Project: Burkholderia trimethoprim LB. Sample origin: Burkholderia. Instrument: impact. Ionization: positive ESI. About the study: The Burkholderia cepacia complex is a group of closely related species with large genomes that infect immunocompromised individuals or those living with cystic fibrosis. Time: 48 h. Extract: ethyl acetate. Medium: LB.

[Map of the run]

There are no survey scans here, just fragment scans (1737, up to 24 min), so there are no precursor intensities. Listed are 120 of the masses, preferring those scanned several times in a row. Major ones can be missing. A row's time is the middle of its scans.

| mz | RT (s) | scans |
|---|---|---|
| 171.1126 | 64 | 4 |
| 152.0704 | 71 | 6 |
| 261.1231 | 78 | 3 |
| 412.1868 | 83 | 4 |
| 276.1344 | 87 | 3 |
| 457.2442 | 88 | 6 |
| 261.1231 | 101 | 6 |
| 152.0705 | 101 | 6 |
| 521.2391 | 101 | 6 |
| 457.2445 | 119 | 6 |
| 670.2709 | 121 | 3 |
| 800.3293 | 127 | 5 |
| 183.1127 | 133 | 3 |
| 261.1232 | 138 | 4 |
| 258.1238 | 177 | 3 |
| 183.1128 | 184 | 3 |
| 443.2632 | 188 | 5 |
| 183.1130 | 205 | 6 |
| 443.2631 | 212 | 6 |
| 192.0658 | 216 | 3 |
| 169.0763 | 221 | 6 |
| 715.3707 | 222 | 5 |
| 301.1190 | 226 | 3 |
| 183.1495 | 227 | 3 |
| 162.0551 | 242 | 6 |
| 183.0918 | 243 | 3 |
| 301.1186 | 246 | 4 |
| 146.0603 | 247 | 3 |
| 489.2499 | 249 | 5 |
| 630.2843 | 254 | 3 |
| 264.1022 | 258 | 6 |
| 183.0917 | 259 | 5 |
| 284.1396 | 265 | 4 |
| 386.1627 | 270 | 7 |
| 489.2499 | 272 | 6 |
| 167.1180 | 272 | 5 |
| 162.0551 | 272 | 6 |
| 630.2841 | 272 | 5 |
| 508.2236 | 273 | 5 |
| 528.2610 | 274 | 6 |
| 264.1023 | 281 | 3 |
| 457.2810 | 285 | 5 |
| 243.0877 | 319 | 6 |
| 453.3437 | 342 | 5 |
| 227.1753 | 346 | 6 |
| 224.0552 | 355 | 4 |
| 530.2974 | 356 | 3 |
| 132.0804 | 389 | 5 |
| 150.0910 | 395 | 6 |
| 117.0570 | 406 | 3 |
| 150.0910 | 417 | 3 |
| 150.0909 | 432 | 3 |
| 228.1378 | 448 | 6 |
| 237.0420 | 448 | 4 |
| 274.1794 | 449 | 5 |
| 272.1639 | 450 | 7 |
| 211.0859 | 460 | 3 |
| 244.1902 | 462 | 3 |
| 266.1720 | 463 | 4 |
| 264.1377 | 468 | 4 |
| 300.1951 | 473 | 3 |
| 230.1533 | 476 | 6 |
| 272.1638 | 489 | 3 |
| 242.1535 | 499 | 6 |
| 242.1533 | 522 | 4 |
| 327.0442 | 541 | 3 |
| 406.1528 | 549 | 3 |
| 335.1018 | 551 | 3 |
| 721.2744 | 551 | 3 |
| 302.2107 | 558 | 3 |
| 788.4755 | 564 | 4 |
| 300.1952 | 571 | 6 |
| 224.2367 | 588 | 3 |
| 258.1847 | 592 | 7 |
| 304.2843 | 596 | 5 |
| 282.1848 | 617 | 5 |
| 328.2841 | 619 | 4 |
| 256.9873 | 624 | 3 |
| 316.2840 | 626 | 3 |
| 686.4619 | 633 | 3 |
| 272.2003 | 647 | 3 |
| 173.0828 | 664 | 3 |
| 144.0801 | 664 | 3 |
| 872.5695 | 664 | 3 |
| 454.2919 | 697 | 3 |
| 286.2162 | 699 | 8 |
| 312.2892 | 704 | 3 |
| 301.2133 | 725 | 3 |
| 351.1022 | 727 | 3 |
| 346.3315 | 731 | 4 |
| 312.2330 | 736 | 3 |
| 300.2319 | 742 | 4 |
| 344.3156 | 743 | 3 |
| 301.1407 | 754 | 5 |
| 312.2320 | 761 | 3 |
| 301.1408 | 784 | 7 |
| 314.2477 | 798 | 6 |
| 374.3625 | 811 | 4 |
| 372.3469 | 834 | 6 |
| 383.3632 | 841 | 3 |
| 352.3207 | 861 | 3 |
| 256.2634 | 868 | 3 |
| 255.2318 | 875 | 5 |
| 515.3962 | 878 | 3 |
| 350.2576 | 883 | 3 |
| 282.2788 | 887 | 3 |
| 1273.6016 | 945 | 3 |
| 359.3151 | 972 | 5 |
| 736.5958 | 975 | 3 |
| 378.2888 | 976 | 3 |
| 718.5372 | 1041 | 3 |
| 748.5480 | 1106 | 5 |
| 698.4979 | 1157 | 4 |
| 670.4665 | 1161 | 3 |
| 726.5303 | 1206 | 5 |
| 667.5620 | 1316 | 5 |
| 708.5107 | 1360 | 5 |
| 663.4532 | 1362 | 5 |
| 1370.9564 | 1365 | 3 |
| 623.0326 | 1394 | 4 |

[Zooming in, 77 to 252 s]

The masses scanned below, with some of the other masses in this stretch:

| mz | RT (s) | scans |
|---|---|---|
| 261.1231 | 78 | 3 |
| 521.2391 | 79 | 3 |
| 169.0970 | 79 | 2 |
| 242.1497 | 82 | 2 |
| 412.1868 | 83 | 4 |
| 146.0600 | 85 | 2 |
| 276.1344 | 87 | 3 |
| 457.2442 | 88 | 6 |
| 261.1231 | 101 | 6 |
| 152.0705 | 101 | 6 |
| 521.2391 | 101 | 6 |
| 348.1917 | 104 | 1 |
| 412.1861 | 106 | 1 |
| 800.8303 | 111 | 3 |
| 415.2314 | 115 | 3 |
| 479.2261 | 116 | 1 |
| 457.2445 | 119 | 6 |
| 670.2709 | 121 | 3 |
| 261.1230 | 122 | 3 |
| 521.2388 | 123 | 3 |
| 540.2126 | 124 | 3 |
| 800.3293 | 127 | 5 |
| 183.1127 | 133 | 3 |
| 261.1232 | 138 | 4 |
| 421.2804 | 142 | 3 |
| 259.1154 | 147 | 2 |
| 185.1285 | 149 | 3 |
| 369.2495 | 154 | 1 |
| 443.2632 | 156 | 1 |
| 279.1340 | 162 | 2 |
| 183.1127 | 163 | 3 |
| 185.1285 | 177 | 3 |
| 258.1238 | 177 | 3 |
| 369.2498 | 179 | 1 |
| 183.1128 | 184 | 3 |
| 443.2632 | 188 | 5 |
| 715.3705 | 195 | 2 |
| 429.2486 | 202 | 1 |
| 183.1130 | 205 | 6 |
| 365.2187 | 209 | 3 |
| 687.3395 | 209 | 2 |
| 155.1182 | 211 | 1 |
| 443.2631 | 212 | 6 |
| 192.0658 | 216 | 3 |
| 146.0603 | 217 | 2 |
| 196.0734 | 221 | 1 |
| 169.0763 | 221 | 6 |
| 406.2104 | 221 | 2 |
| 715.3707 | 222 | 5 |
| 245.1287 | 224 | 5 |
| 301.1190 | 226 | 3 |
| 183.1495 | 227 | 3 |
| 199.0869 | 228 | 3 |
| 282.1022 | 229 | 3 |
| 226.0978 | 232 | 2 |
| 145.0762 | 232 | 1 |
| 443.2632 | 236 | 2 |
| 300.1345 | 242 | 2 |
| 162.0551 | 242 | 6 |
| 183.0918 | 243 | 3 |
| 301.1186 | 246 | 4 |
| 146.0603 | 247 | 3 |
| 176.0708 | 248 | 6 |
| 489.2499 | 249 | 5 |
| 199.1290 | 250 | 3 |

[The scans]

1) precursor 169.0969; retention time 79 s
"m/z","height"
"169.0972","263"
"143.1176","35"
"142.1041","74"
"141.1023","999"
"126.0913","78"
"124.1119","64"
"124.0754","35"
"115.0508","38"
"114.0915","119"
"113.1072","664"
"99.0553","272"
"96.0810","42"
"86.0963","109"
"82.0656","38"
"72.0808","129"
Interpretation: The ion is C8H13N2O2+.
Structure candidates for C8H12N2O2 [M+H]+, most likely first: Cyclo-(dehydroAla-l-Val), C=C1NC(=O)C(C(C)C)NC1=O, p=35%; 3-(2-methylpropylidene)piperazine-2,5-dione, CC(C)C=C1NC(=O)CNC1=O, p=5%; Cyclo(-Ala-Pro), CC1N=C(O)C2CCCN2C1=O, p=3%; none of these, p=57%
Fragment ions: 169.0972 C8H13N2O2+ (precursor); 141.1023 C7H13N2O+ (CO lost); 126.0913 C7H12NO+ (HNCO lost); 114.0915 C6H12NO+ (C2HNO lost); 113.1072 C6H13N2+ (C2O2 lost); 99.0553 C4H7N2O+ (C4H6O lost); 96.0810 C6H10N+ (C2H3NO2 lost); 86.0963 C5H12N+ (C3HNO2 lost); 72.0808 C4H10N+ (C4H3NO2 lost)

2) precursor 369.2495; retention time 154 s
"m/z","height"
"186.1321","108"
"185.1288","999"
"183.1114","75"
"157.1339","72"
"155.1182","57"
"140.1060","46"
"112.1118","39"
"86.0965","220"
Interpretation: The ion is C18H33N4O4+.
Fragment ions: 185.1288 C9H17N2O2+ (C9H16N2O2 lost); 157.1339 C8H17N2O+; 155.1182 C8H15N2O+; 140.1060 C8H14NO+; 86.0965 C5H12N+

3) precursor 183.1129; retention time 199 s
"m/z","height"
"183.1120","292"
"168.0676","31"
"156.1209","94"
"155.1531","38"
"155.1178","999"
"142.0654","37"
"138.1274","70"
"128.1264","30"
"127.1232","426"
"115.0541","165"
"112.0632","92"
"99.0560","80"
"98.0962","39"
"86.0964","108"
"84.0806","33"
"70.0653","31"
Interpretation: Ion C9H15N2O2+, likely [M+H]+ of C9H14N2O2; structure open.
Structure candidates for C9H14N2O2 [M+H]+, most likely first: Cyclo(dehydroala-Leu), C=C1NC(=O)C(CC(C)C)NC1=O, p=25%; Brevibactin B, CC=C1NC(=O)C(C(C)C)NC1=O, p=4%; none of these, p=71%
Fragment ions: 183.1120 C9H15N2O2+ (precursor); 155.1178 C8H15N2O+ (CO lost); 127.1232 C7H15N2+ (C2O2 lost); 99.0560 C4H7N2O+ (C5H8O lost); 86.0964 C5H12N+ (C4H3NO2 lost)

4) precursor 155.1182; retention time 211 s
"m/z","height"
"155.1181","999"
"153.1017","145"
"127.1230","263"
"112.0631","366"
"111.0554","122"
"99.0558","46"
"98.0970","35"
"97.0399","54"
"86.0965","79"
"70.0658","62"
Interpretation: Ion C8H15N2O+, likely [M+H]+ of C8H14N2O; structure open.
Structure candidates for C8H14N2O [M+H]+, most likely first: 2-butyl-1-methylimidazol-4-ol, CCCCc1nc(O)cn1C, p=19%; 1-methyl-2-(2-methylpropyl)imidazol-4-ol, CC(C)Cc1nc(O)cn1C, p=13%; 5-butyl-2-methyl-1H-imidazol-4-ol, CCCCc1[nH]c(C)nc1O, p=5%; none of these, p=63%
Fragment ions: 155.1181 C8H15N2O+ (precursor); 127.1230 C7H15N2+ (CO lost); 111.0554 C5H7N2O+ (C3H8 lost); 99.0558 C4H7N2O+ (C4H8 lost); 98.0970 C6H12N+ (C2H3NO lost); 97.0399 C4H5N2O+ (C4H10 lost); 86.0965 C5H12N+ (C3H3NO lost); 70.0658 C4H8N+ (C4H7NO lost)

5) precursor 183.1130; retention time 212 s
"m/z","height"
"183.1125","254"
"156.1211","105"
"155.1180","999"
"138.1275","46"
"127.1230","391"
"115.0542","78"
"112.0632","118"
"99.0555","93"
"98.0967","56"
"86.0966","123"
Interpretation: Ion C9H15N2O2+, likely [M+H]+ of C9H14N2O2; structure open.
Structure candidates for C9H14N2O2 [M+H]+, most likely first: Cyclo(dehydroala-Leu), C=C1NC(=O)C(CC(C)C)NC1=O, p=25%; Brevibactin B, CC=C1NC(=O)C(C(C)C)NC1=O, p=4%; none of these, p=71%
Fragment ions: 183.1125 C9H15N2O2+ (precursor); 155.1180 C8H15N2O+ (CO lost); 127.1230 C7H15N2+ (C2O2 lost); 99.0555 C4H7N2O+ (C5H8O lost); 98.0967 C6H12N+ (C3H3NO2 lost); 86.0966 C5H12N+ (C4H3NO2 lost)

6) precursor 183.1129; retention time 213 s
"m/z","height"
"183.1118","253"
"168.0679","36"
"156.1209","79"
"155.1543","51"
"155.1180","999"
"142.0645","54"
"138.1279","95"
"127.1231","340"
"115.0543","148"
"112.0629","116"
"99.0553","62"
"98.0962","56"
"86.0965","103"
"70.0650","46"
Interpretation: Ion C9H15N2O2+, likely [M+H]+ of C9H14N2O2; structure open.
Structure candidates for C9H14N2O2 [M+H]+, most likely first: Cyclo(dehydroala-Leu), C=C1NC(=O)C(CC(C)C)NC1=O, p=25%; Brevibactin B, CC=C1NC(=O)C(C(C)C)NC1=O, p=4%; none of these, p=71%
Fragment ions: 183.1118 C9H15N2O2+ (precursor); 155.1180 C8H15N2O+ (CO lost); 127.1231 C7H15N2+ (C2O2 lost); 99.0553 C4H7N2O+ (C5H8O lost); 98.0962 C6H12N+ (C3H3NO2 lost); 86.0965 C5H12N+ (C4H3NO2 lost); 70.0650 C4H8N+ (C5H7NO2 lost)

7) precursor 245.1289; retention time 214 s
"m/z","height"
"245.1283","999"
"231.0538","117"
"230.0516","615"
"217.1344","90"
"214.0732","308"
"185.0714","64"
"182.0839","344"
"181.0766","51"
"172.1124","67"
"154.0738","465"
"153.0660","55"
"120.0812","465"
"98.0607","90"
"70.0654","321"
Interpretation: The ion is C14H17N2O2+. Likely class: Carboxylic acids and derivatives.
Fragment ions: 245.1283 C14H17N2O2+ (precursor); 217.1344 C13H17N2O+ (CO lost); 185.0714 C11H9N2O+ (C3H8O lost); 182.0839 C12H10N2+•; 181.0766 C12H9N2+; 172.1124 C12H14N+ (C2H3NO2 lost); 154.0738 C7H10N2O2+•; 153.0660 C7H9N2O2+ (C7H8 lost); 120.0812 C8H10N+ (C6H7NO2 lost); 98.0607 C5H8NO+ (C9H9NO lost); 70.0654 C4H8N+ (C10H9NO2 lost)

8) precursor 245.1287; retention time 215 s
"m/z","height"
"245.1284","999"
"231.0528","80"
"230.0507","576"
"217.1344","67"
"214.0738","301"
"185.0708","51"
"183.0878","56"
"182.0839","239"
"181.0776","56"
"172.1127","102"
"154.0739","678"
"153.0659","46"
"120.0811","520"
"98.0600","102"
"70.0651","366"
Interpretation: [M+H]+ of C14H16N2O2; a weak lead is cyclo(L-Phe-D-Pro), O=C1NC(Cc2ccccc2)C(=O)N2CCCC12 or something close to it. Likely class: Carboxylic acids and derivatives.
Fragment ions: 245.1284 C14H17N2O2+ (precursor); 217.1344 C13H17N2O+ (CO lost); 185.0708 C11H9N2O+ (C3H8O lost); 182.0839 C12H10N2+•; 172.1127 C12H14N+ (C2H3NO2 lost); 154.0739 C7H10N2O2+•; 153.0659 C7H9N2O2+ (C7H8 lost); 120.0811 C8H10N+ (C6H7NO2 lost); 98.0600 C5H8NO+ (C9H9NO lost); 70.0651 C4H8N+ (C10H9NO2 lost)

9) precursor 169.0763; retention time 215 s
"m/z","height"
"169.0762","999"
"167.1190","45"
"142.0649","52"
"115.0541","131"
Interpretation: Tentatively Norharman, c1ccc2c(c1)[nH]c1cnccc12 (C11H8N2, [M+H]+). Likely class: Indoles and derivatives.
Structure candidates for C11H8N2 [M+H]+, most likely first: Norharman, c1ccc2c(c1)[nH]c1cnccc12, p=55%; 5-Carboline, c1ccc2c(c1)[nH]c1ccncc12, p=4%; none of these, p=41%
Fragment ions: 169.0762 C11H9N2+ (precursor); 142.0649 C10H8N+ (HCN lost); 115.0541 C9H7+ (C2H2N2 lost)

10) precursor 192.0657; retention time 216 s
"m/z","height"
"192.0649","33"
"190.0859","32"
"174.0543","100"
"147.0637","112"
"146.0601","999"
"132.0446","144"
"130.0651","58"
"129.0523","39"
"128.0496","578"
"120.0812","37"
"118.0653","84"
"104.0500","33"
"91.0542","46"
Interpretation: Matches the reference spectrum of (2-oxo-2,3-dihydro-1H-indol-3-yl)acetic acid. Formula C10H9NO3, ion [M+H]+, structure O=C(O)CC1C(=O)Nc2ccccc21. Could also be 2-oxo-1,2,3,4-tetrahydroquinoline-4-carboxylic acid (O=C1CC(C(=O)O)c2ccccc2N1). Compound class: Indoles and derivatives.
Fragment ions: 192.0649 C10H10NO3+ (precursor); 174.0543 C10H8NO2+ (H2O lost); 146.0601 C9H8NO+ (CH2O2 lost); 132.0446 C8H6NO+ (C2H4O2 lost); 128.0496 C9H6N+ (CH2O2 + H2O lost); 118.0653 C8H8N+ (C2H2O3 lost); 104.0500 C7H6N+ (C3H4O3 lost); 91.0542 C7H7+ (C3H3NO3 lost)

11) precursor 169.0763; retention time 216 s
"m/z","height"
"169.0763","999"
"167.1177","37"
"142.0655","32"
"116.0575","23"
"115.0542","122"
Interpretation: Tentatively Norharman, c1ccc2c(c1)[nH]c1cnccc12 (C11H8N2, [M+H]+). Likely class: Indoles and derivatives.
Structure candidates for C11H8N2 [M+H]+, most likely first: Norharman, c1ccc2c(c1)[nH]c1cnccc12, p=55%; 5-Carboline, c1ccc2c(c1)[nH]c1ccncc12, p=4%; none of these, p=41%
Fragment ions: 169.0763 C11H9N2+ (precursor); 142.0655 C10H8N+ (HCN lost); 115.0542 C9H7+ (C2H2N2 lost)

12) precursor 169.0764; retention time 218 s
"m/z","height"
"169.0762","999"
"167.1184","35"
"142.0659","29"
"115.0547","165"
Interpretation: Tentatively Norharman, c1ccc2c(c1)[nH]c1cnccc12 (C11H8N2, [M+H]+). Likely class: Indoles and derivatives.
Structure candidates for C11H8N2 [M+H]+, most likely first: Norharman, c1ccc2c(c1)[nH]c1cnccc12, p=55%; 5-Carboline, c1ccc2c(c1)[nH]c1ccncc12, p=4%; none of these, p=41%
Fragment ions: 169.0762 C11H9N2+ (precursor); 142.0659 C10H8N+ (HCN lost); 115.0547 C9H7+ (C2H2N2 lost)

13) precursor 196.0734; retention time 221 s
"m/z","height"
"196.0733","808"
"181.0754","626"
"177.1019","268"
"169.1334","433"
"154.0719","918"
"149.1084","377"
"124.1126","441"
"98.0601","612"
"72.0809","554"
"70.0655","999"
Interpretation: The ion is C11H11NNaO+. Another ion of the same compound would help confirm this. Much of the strong signal is not assigned to this ion.

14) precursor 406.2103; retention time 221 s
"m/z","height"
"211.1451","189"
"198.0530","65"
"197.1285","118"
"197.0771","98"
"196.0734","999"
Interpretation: Tentative formulas, best first: C22H29N3NaO3+, score 0.12.

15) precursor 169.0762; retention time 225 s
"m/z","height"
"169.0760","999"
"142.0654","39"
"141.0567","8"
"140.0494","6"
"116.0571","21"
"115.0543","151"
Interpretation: Ion C11H9N2+, likely [M+H]+ of C11H8N2; structure open.
Structure candidates for C11H8N2 [M+H]+, most likely first: Norharman, c1ccc2c(c1)[nH]c1cnccc12, p=18%; 5-Carboline, c1ccc2c(c1)[nH]c1ccncc12, p=6%; Carboline, c1ccc2c(c1)[nH]c1ncccc12, p=4%; none of these, p=72%
Fragment ions: 169.0760 C11H9N2+ (precursor); 142.0654 C10H8N+ (HCN lost); 140.0494 C10H6N+ (CH3N lost); 115.0543 C9H7+ (C2H2N2 lost)

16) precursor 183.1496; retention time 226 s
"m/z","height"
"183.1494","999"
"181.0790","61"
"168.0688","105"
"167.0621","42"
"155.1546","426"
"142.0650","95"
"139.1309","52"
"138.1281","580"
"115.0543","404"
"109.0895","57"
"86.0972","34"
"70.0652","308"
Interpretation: Best ion formula, uncertain: C10H19N2O+.
Fragment ions: 183.1494 C10H19N2O+ (precursor); 155.1546 C9H19N2+ (CO lost); 138.1281 C9H16N+ (CH3NO lost); 86.0972 C5H12N+ (C5H7NO lost); 70.0652 C4H8N+ (C6H11NO lost)

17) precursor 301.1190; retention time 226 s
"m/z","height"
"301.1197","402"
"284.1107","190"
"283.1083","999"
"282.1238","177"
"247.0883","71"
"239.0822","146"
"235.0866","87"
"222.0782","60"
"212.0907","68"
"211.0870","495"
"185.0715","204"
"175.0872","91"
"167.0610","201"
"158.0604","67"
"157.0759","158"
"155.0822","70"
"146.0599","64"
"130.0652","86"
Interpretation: Tentatively 3,4,5-trihydroxy-1-(9H-pyrido[3,4-b]indol-1-yl)pentan-1-one, O=C(CC(O)C(O)CO)c1nccc2c1[nH]c1ccccc12 (C16H16N2O4, [M+H]+).
Structure candidates for C16H16N2O4 [M+H]+, most likely first: 3,4,5-trihydroxy-1-(9H-pyrido[3,4-b]indol-1-yl)pentan-1-one, O=C(CC(O)C(O)CO)c1nccc2c1[nH]c1ccccc12, p=55%; 3,4,5-trihydroxy-2-(9H-pyrido[3,4-b]indol-1-yl)pentanal, O=CC(c1nccc2c1[nH]c1ccccc12)C(O)C(O)CO, p=4%; none of these, p=41%
Fragment ions: 301.1197 C16H17N2O4+ (precursor); 283.1083 C16H15N2O3+ (H2O lost); 239.0822 C14H11N2O2+ (C2H6O2 lost); 235.0866 C15H11N2O+; 211.0870 C13H11N2O+ (C3H6O3 lost); 185.0715 C11H9N2O+ (C5H8O3 lost); 175.0872 C10H11N2O+ (C6H6O3 lost); 167.0610 C11H7N2+ (C5H10O4 lost); 158.0604 C10H8NO+ (C6H9NO3 lost); 157.0759 C10H9N2+ (C6H8O4 lost); 155.0822 C7H11N2O2+ (C9H6O2 lost); 146.0599 C9H8NO+ (C7H9NO3 lost); 130.0652 C9H8N+ (C7H9NO4 lost)

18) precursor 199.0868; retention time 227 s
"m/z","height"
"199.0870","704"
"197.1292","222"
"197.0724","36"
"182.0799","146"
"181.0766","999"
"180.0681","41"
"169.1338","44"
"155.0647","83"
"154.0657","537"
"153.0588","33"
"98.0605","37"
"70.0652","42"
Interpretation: Ion C12H11N2O+, likely [M+H]+ of C12H10N2O; structure open.
Structure candidates for C12H10N2O [M+H]+, most likely first: OCc1nccc2c1[nH]c1ccccc12, p=17%; 9H-pyrido[3,4-b]indol-3-ylmethanol, OCc1cc2c(cn1)[nH]c1ccccc12, p=6%; none of these, p=77%
Fragment ions: 199.0870 C12H11N2O+ (precursor); 181.0766 C12H9N2+ (H2O lost); 154.0657 C11H8N+ (CH3NO lost)

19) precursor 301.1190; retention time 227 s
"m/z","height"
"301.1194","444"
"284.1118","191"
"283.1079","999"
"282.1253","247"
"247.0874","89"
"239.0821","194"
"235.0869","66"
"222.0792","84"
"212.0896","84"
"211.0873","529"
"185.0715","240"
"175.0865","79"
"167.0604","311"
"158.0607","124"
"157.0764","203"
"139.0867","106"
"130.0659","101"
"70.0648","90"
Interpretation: Tentatively 3,4,5-trihydroxy-1-(9H-pyrido[3,4-b]indol-1-yl)pentan-1-one, O=C(CC(O)C(O)CO)c1nccc2c1[nH]c1ccccc12 (C16H16N2O4, [M+H]+).
Structure candidates for C16H16N2O4 [M+H]+, most likely first: 3,4,5-trihydroxy-1-(9H-pyrido[3,4-b]indol-1-yl)pentan-1-one, O=C(CC(O)C(O)CO)c1nccc2c1[nH]c1ccccc12, p=55%; 3,4,5-trihydroxy-2-(9H-pyrido[3,4-b]indol-1-yl)pentanal, O=CC(c1nccc2c1[nH]c1ccccc12)C(O)C(O)CO, p=4%; none of these, p=41%
Fragment ions: 301.1194 C16H17N2O4+ (precursor); 283.1079 C16H15N2O3+ (H2O lost); 247.0874 C16H11N2O+ (3 H2O lost); 239.0821 C14H11N2O2+ (C2H6O2 lost); 235.0869 C15H11N2O+; 211.0873 C13H11N2O+ (C3H6O3 lost); 185.0715 C11H9N2O+ (C5H8O3 lost); 175.0865 C10H11N2O+ (C6H6O3 lost); 167.0604 C11H7N2+ (C5H10O4 lost); 158.0607 C10H8NO+ (C6H9NO3 lost); 157.0764 C10H9N2+ (C6H8O4 lost); 139.0867 C7H11N2O+ (C9H6O3 lost); 130.0659 C9H8N+ (C7H9NO4 lost); 70.0648 C4H8N+

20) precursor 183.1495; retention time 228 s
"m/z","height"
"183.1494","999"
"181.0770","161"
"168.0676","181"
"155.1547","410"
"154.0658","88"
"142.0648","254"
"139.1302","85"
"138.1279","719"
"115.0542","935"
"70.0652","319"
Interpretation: Best ion formula, uncertain: C10H19N2O+.

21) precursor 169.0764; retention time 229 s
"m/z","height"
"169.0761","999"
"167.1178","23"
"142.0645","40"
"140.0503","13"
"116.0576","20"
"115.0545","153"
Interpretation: Tentatively Norharman, c1ccc2c(c1)[nH]c1cnccc12 (C11H8N2, [M+H]+). Likely class: Indoles and derivatives.
Structure candidates for C11H8N2 [M+H]+, most likely first: Norharman, c1ccc2c(c1)[nH]c1cnccc12, p=55%; 5-Carboline, c1ccc2c(c1)[nH]c1ccncc12, p=4%; none of these, p=41%
Fragment ions: 169.0761 C11H9N2+ (precursor); 142.0645 C10H8N+ (HCN lost); 140.0503 C10H6N+ (CH3N lost); 115.0545 C9H7+ (C2H2N2 lost)

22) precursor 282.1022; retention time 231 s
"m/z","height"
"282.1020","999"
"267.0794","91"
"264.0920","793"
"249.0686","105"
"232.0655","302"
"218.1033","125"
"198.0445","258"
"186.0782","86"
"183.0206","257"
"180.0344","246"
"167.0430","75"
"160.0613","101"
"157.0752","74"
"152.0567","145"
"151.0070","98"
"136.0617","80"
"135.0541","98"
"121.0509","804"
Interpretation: Ion C11H16N5O2S+, likely [M+H]+ of C11H15N5O2S; structure open. Likely class: Imidazopyrimidines.
Structure candidates for C11H15N5O2S [M+H]+, most likely first: CC(=CCNc1nc(S(C)=O)nc2nc[nH]c12)CO (in silico), p=22%; none of these, p=78%
Fragment ions: 282.1020 C11H16N5O2S+ (precursor); 267.0794 C10H13N5O2S+•; 264.0920 C11H14N5OS+ (H2O lost); 249.0686 C10H11N5OS+•; 232.0655 C10H10N5S+; 218.1033 C10H12N5O+ (CH4OS lost); 198.0445 C6H8N5OS+ (C5H8O lost); 186.0782 C9H8N5+; 183.0206 C5H5N5OS+•; 180.0344 C6H6N5S+ (C5H10O2 lost); 160.0613 C7H6N5+ (C4H10O2S lost); 157.0752 C10H9N2+ (CH7N3O2S lost); 152.0567 C5H6N5O+ (C6H10OS lost); 151.0070 C5H3N4S+ (C6H13NO2 lost); 136.0617 C5H6N5+ (C6H10O2S lost); 135.0541 C5H5N5+•; 121.0509 C5H5N4+ (C6H11NO2S lost)

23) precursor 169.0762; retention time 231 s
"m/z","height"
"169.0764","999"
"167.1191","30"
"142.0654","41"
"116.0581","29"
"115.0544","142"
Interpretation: Tentatively Norharman, c1ccc2c(c1)[nH]c1cnccc12 (C11H8N2, [M+H]+).
Structure candidates for C11H8N2 [M+H]+, most likely first: Norharman, c1ccc2c(c1)[nH]c1cnccc12, p=55%; 5-Carboline, c1ccc2c(c1)[nH]c1ccncc12, p=4%; none of these, p=41%
Fragment ions: 169.0764 C11H9N2+ (precursor); 142.0654 C10H8N+ (HCN lost); 115.0544 C9H7+ (C2H2N2 lost)

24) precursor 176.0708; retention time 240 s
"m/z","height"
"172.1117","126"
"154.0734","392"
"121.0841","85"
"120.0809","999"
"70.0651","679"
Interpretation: The ion is C10H10NO2+.

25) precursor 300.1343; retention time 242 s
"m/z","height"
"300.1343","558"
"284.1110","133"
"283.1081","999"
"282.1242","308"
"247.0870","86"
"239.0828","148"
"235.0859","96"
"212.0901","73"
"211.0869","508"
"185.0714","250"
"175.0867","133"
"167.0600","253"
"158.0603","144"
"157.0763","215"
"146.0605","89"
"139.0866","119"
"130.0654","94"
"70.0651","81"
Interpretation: Ion C16H18N3O3+, likely [M+H]+ of C16H17N3O3; structure open.
Structure candidates for C16H17N3O3 [M+H]+, most likely first: O=C1C2CC3(O)c4ccccc4NC3N2C(=O)C2CCCN12, p=49%; none of these, p=51%
Fragment ions: 300.1343 C16H18N3O3+ (precursor); 283.1081 C16H15N2O3+ (NH3 lost); 282.1242 C16H16N3O2+ (H2O lost); 247.0870 C16H11N2O+ (2 H2O + NH3 lost); 235.0859 C15H11N2O+; 211.0869 C13H11N2O+ (C3H7NO2 lost); 185.0714 C11H9N2O+ (C5H9NO2 lost); 175.0867 C10H11N2O+ (C6H7NO2 lost); 167.0600 C11H7N2+ (C5H11NO3 lost); 158.0603 C10H8NO+ (C6H10N2O2 lost); 157.0763 C10H9N2+ (C6H9NO3 lost); 146.0605 C9H8NO+ (C7H10N2O2 lost); 139.0866 C7H11N2O+ (C9H7NO2 lost); 130.0654 C9H8N+ (C7H10N2O3 lost); 70.0651 C4H8N+

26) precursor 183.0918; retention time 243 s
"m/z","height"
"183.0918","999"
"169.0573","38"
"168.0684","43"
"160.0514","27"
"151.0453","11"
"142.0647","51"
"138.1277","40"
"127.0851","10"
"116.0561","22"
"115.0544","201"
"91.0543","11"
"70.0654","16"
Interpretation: Likely Harman, Cc1nccc2c1[nH]c1ccccc12 (C12H10N2, [M+H]+). Likely class: Harmala alkaloids.
Structure candidates for C12H10N2 [M+H]+, most likely first: Harman, Cc1nccc2c1[nH]c1ccccc12, p=90%; none of these, p=10%
Fragment ions: 183.0918 C12H11N2+ (precursor); 168.0684 C11H8N2+•; 142.0647 C10H8N+ (C2H3N lost); 115.0544 C9H7+ (C3H4N2 lost); 91.0543 C7H7+ (C5H4N2 lost)

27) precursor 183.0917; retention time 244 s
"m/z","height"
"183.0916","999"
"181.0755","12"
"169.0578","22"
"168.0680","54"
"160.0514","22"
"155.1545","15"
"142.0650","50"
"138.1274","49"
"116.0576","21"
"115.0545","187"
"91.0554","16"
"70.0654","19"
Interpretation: Likely Harman, Cc1nccc2c1[nH]c1ccccc12 (C12H10N2, [M+H]+). Likely class: Harmala alkaloids.
Structure candidates for C12H10N2 [M+H]+, most likely first: Harman, Cc1nccc2c1[nH]c1ccccc12, p=88%; none of these, p=12%
Fragment ions: 183.0916 C12H11N2+ (precursor); 168.0680 C11H8N2+•; 142.0650 C10H8N+ (C2H3N lost); 115.0545 C9H7+ (C3H4N2 lost)

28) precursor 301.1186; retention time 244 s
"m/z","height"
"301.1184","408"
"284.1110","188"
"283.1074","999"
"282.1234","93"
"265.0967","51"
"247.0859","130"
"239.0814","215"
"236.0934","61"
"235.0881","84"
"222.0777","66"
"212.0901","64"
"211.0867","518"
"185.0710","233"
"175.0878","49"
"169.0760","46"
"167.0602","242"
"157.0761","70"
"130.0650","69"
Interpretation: Tentatively 3,4,5-trihydroxy-1-(9H-pyrido[3,4-b]indol-1-yl)pentan-1-one, O=C(CC(O)C(O)CO)c1nccc2c1[nH]c1ccccc12 (C16H16N2O4, [M+H]+).
Structure candidates for C16H16N2O4 [M+H]+, most likely first: 3,4,5-trihydroxy-1-(9H-pyrido[3,4-b]indol-1-yl)pentan-1-one, O=C(CC(O)C(O)CO)c1nccc2c1[nH]c1ccccc12, p=55%; 3,4,5-trihydroxy-2-(9H-pyrido[3,4-b]indol-1-yl)pentanal, O=CC(c1nccc2c1[nH]c1ccccc12)C(O)C(O)CO, p=4%; none of these, p=41%
Fragment ions: 301.1184 C16H17N2O4+ (precursor); 283.1074 C16H15N2O3+ (H2O lost); 265.0967 C16H13N2O2+ (2 H2O lost); 247.0859 C16H11N2O+ (3 H2O lost); 239.0814 C14H11N2O2+ (C2H6O2 lost); 211.0867 C13H11N2O+ (C3H6O3 lost); 185.0710 C11H9N2O+ (C5H8O3 lost); 169.0760 C11H9N2+ (C5H8O4 lost); 167.0602 C11H7N2+ (C5H10O4 lost); 157.0761 C10H9N2+ (C6H8O4 lost); 130.0650 C9H8N+ (C7H9NO4 lost)

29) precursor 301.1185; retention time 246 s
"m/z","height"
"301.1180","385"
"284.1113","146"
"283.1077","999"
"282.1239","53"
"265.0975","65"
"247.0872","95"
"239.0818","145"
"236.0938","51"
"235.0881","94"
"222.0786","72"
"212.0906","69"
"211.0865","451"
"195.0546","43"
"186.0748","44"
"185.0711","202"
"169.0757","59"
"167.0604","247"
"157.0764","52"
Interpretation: Tentatively 3,4,5-trihydroxy-1-(9H-pyrido[3,4-b]indol-1-yl)pentan-1-one, O=C(CC(O)C(O)CO)c1nccc2c1[nH]c1ccccc12 (C16H16N2O4, [M+H]+).
Structure candidates for C16H16N2O4 [M+H]+, most likely first: 3,4,5-trihydroxy-1-(9H-pyrido[3,4-b]indol-1-yl)pentan-1-one, O=C(CC(O)C(O)CO)c1nccc2c1[nH]c1ccccc12, p=55%; 3,4,5-trihydroxy-2-(9H-pyrido[3,4-b]indol-1-yl)pentanal, O=CC(c1nccc2c1[nH]c1ccccc12)C(O)C(O)CO, p=4%; none of these, p=41%
Fragment ions: 301.1180 C16H17N2O4+ (precursor); 283.1077 C16H15N2O3+ (H2O lost); 265.0975 C16H13N2O2+ (2 H2O lost); 247.0872 C16H11N2O+ (3 H2O lost); 239.0818 C14H11N2O2+ (C2H6O2 lost); 211.0865 C13H11N2O+ (C3H6O3 lost); 195.0546 C12H7N2O+ (C4H10O3 lost); 185.0711 C11H9N2O+ (C5H8O3 lost); 169.0757 C11H9N2+ (C5H8O4 lost); 167.0604 C11H7N2+ (C5H10O4 lost); 157.0764 C10H9N2+ (C6H8O4 lost)

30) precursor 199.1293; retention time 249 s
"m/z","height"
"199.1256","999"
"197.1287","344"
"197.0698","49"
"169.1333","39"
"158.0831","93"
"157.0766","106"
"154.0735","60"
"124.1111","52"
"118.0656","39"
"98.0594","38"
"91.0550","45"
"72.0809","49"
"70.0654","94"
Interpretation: Not annotated.

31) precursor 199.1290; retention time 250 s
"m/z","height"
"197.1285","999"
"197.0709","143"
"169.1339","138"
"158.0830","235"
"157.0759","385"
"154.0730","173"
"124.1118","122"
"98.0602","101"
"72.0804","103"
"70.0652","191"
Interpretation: Not annotated.

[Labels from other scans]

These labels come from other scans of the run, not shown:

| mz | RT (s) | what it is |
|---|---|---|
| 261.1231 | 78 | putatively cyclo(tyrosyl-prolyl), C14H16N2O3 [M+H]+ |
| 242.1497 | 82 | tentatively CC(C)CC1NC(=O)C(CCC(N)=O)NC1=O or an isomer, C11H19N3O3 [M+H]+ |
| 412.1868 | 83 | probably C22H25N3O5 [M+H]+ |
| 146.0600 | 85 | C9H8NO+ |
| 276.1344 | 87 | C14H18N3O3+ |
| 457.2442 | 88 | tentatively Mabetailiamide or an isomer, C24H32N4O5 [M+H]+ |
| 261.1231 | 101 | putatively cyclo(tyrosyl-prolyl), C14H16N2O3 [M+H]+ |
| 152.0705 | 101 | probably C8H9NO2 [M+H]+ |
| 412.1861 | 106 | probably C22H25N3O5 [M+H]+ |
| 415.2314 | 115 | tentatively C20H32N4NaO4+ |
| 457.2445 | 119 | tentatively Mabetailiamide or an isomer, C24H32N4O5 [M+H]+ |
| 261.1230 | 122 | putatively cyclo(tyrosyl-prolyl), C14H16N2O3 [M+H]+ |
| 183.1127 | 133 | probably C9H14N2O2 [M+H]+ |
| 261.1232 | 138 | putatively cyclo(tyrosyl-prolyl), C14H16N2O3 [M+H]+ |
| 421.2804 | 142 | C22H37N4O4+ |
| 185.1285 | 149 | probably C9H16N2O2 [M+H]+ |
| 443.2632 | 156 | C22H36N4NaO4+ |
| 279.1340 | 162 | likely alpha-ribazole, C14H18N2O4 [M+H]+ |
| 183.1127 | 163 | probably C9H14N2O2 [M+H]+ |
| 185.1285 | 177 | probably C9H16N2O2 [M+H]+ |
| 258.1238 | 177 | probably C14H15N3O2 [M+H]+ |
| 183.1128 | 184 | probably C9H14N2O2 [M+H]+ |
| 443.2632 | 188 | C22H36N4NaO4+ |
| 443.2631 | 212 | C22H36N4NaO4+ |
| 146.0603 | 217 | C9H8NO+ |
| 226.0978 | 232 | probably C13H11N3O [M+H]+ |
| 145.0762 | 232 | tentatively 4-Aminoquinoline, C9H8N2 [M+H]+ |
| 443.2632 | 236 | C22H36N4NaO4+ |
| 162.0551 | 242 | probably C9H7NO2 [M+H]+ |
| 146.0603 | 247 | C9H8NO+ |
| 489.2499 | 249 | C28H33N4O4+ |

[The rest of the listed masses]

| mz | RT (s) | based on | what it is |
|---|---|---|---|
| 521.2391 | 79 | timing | probably [2M+H]+ of the molecule that gives 261.1231 (putatively cyclo(tyrosyl-prolyl)) |
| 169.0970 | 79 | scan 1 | C8H13N2O2+ |
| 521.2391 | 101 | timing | probably [2M+H]+ of the molecule that gives 261.1231 (putatively cyclo(tyrosyl-prolyl)) |
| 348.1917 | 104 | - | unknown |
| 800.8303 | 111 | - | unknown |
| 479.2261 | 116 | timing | probably [M+Na]+ of the molecule that gives 457.2445 (tentatively Mabetailiamide or an isomer) |
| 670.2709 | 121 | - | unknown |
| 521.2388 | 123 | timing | probably [2M+H]+ of the molecule that gives 261.1230 (putatively cyclo(tyrosyl-prolyl)) |
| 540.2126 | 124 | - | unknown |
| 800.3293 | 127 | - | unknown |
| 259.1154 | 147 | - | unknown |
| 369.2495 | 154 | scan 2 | C18H33N4O4+ |
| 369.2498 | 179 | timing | probably [2M+H]+ of the molecule that gives 185.1285 (C9H16N2O2) |
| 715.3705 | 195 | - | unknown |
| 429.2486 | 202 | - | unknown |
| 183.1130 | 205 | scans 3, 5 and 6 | probably C9H14N2O2 [M+H]+ |
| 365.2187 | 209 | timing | probably [2M+H]+ of the molecule that gives 183.1130 (C9H14N2O2) |
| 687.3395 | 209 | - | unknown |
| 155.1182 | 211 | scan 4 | probably C8H14N2O [M+H]+ |
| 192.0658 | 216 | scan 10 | putatively (2-oxo-2,3-dihydro-1H-indol-3-yl)acetic acid or an isomer, C10H9NO3 [M+H]+ |
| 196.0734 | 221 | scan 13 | probably C11H11NNaO+ (the spectrum may be mixed) |
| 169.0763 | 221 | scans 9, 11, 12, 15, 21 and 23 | tentatively Norharman, C11H8N2 [M+H]+ |
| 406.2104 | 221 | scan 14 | unknown |
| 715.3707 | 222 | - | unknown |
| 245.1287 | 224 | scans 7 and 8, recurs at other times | tentatively cyclo(L-Phe-D-Pro) or an isomer, C14H16N2O2 [M+H]+ (perhaps background, or a peak's tail) |
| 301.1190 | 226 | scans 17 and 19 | tentatively 3,4,5-trihydroxy-1-(9H-pyrido[3,4-b]indol-1-yl)pentan-1-one, C16H16N2O4 [M+H]+ |
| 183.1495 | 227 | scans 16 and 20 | tentatively C10H19N2O+ |
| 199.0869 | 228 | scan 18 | probably C12H10N2O [M+H]+ |
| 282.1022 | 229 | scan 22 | probably C11H15N5O2S [M+H]+ |
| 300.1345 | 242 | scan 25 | probably C16H17N3O3 [M+H]+ |
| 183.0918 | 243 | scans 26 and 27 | likely Harman, C12H10N2 [M+H]+ |
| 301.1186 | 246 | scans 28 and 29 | tentatively 3,4,5-trihydroxy-1-(9H-pyrido[3,4-b]indol-1-yl)pentan-1-one, C16H16N2O4 [M+H]+ |
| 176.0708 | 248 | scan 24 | probably C10H10NO2+ |
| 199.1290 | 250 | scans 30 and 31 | unknown |

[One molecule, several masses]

- At 78 s, 2 masses probably come from one molecule, putatively cyclo(tyrosyl-prolyl) (C14H16N2O3): 261.1231 [M+H]+ and 521.2391 [2M+H]+.
- At 101 s, 2 masses probably come from one molecule, putatively cyclo(tyrosyl-prolyl) (C14H16N2O3): 261.1231 [M+H]+ and 521.2391 [2M+H]+.
- At 119 s, 2 masses probably come from one molecule, tentatively Mabetailiamide or an isomer (C24H32N4O5): 457.2445 [M+H]+ and 479.2261 [M+Na]+.
- At 122 s, 2 masses probably come from one molecule, putatively cyclo(tyrosyl-prolyl) (C14H16N2O3): 261.1230 [M+H]+ and 521.2388 [2M+H]+.
- At 177 s, 2 masses probably come from one molecule, C9H16N2O2: 185.1285 [M+H]+ and 369.2498 [2M+H]+.
- At 205 s, 2 masses probably come from one molecule, C9H14N2O2: 183.1130 [M+H]+ and 365.2187 [2M+H]+.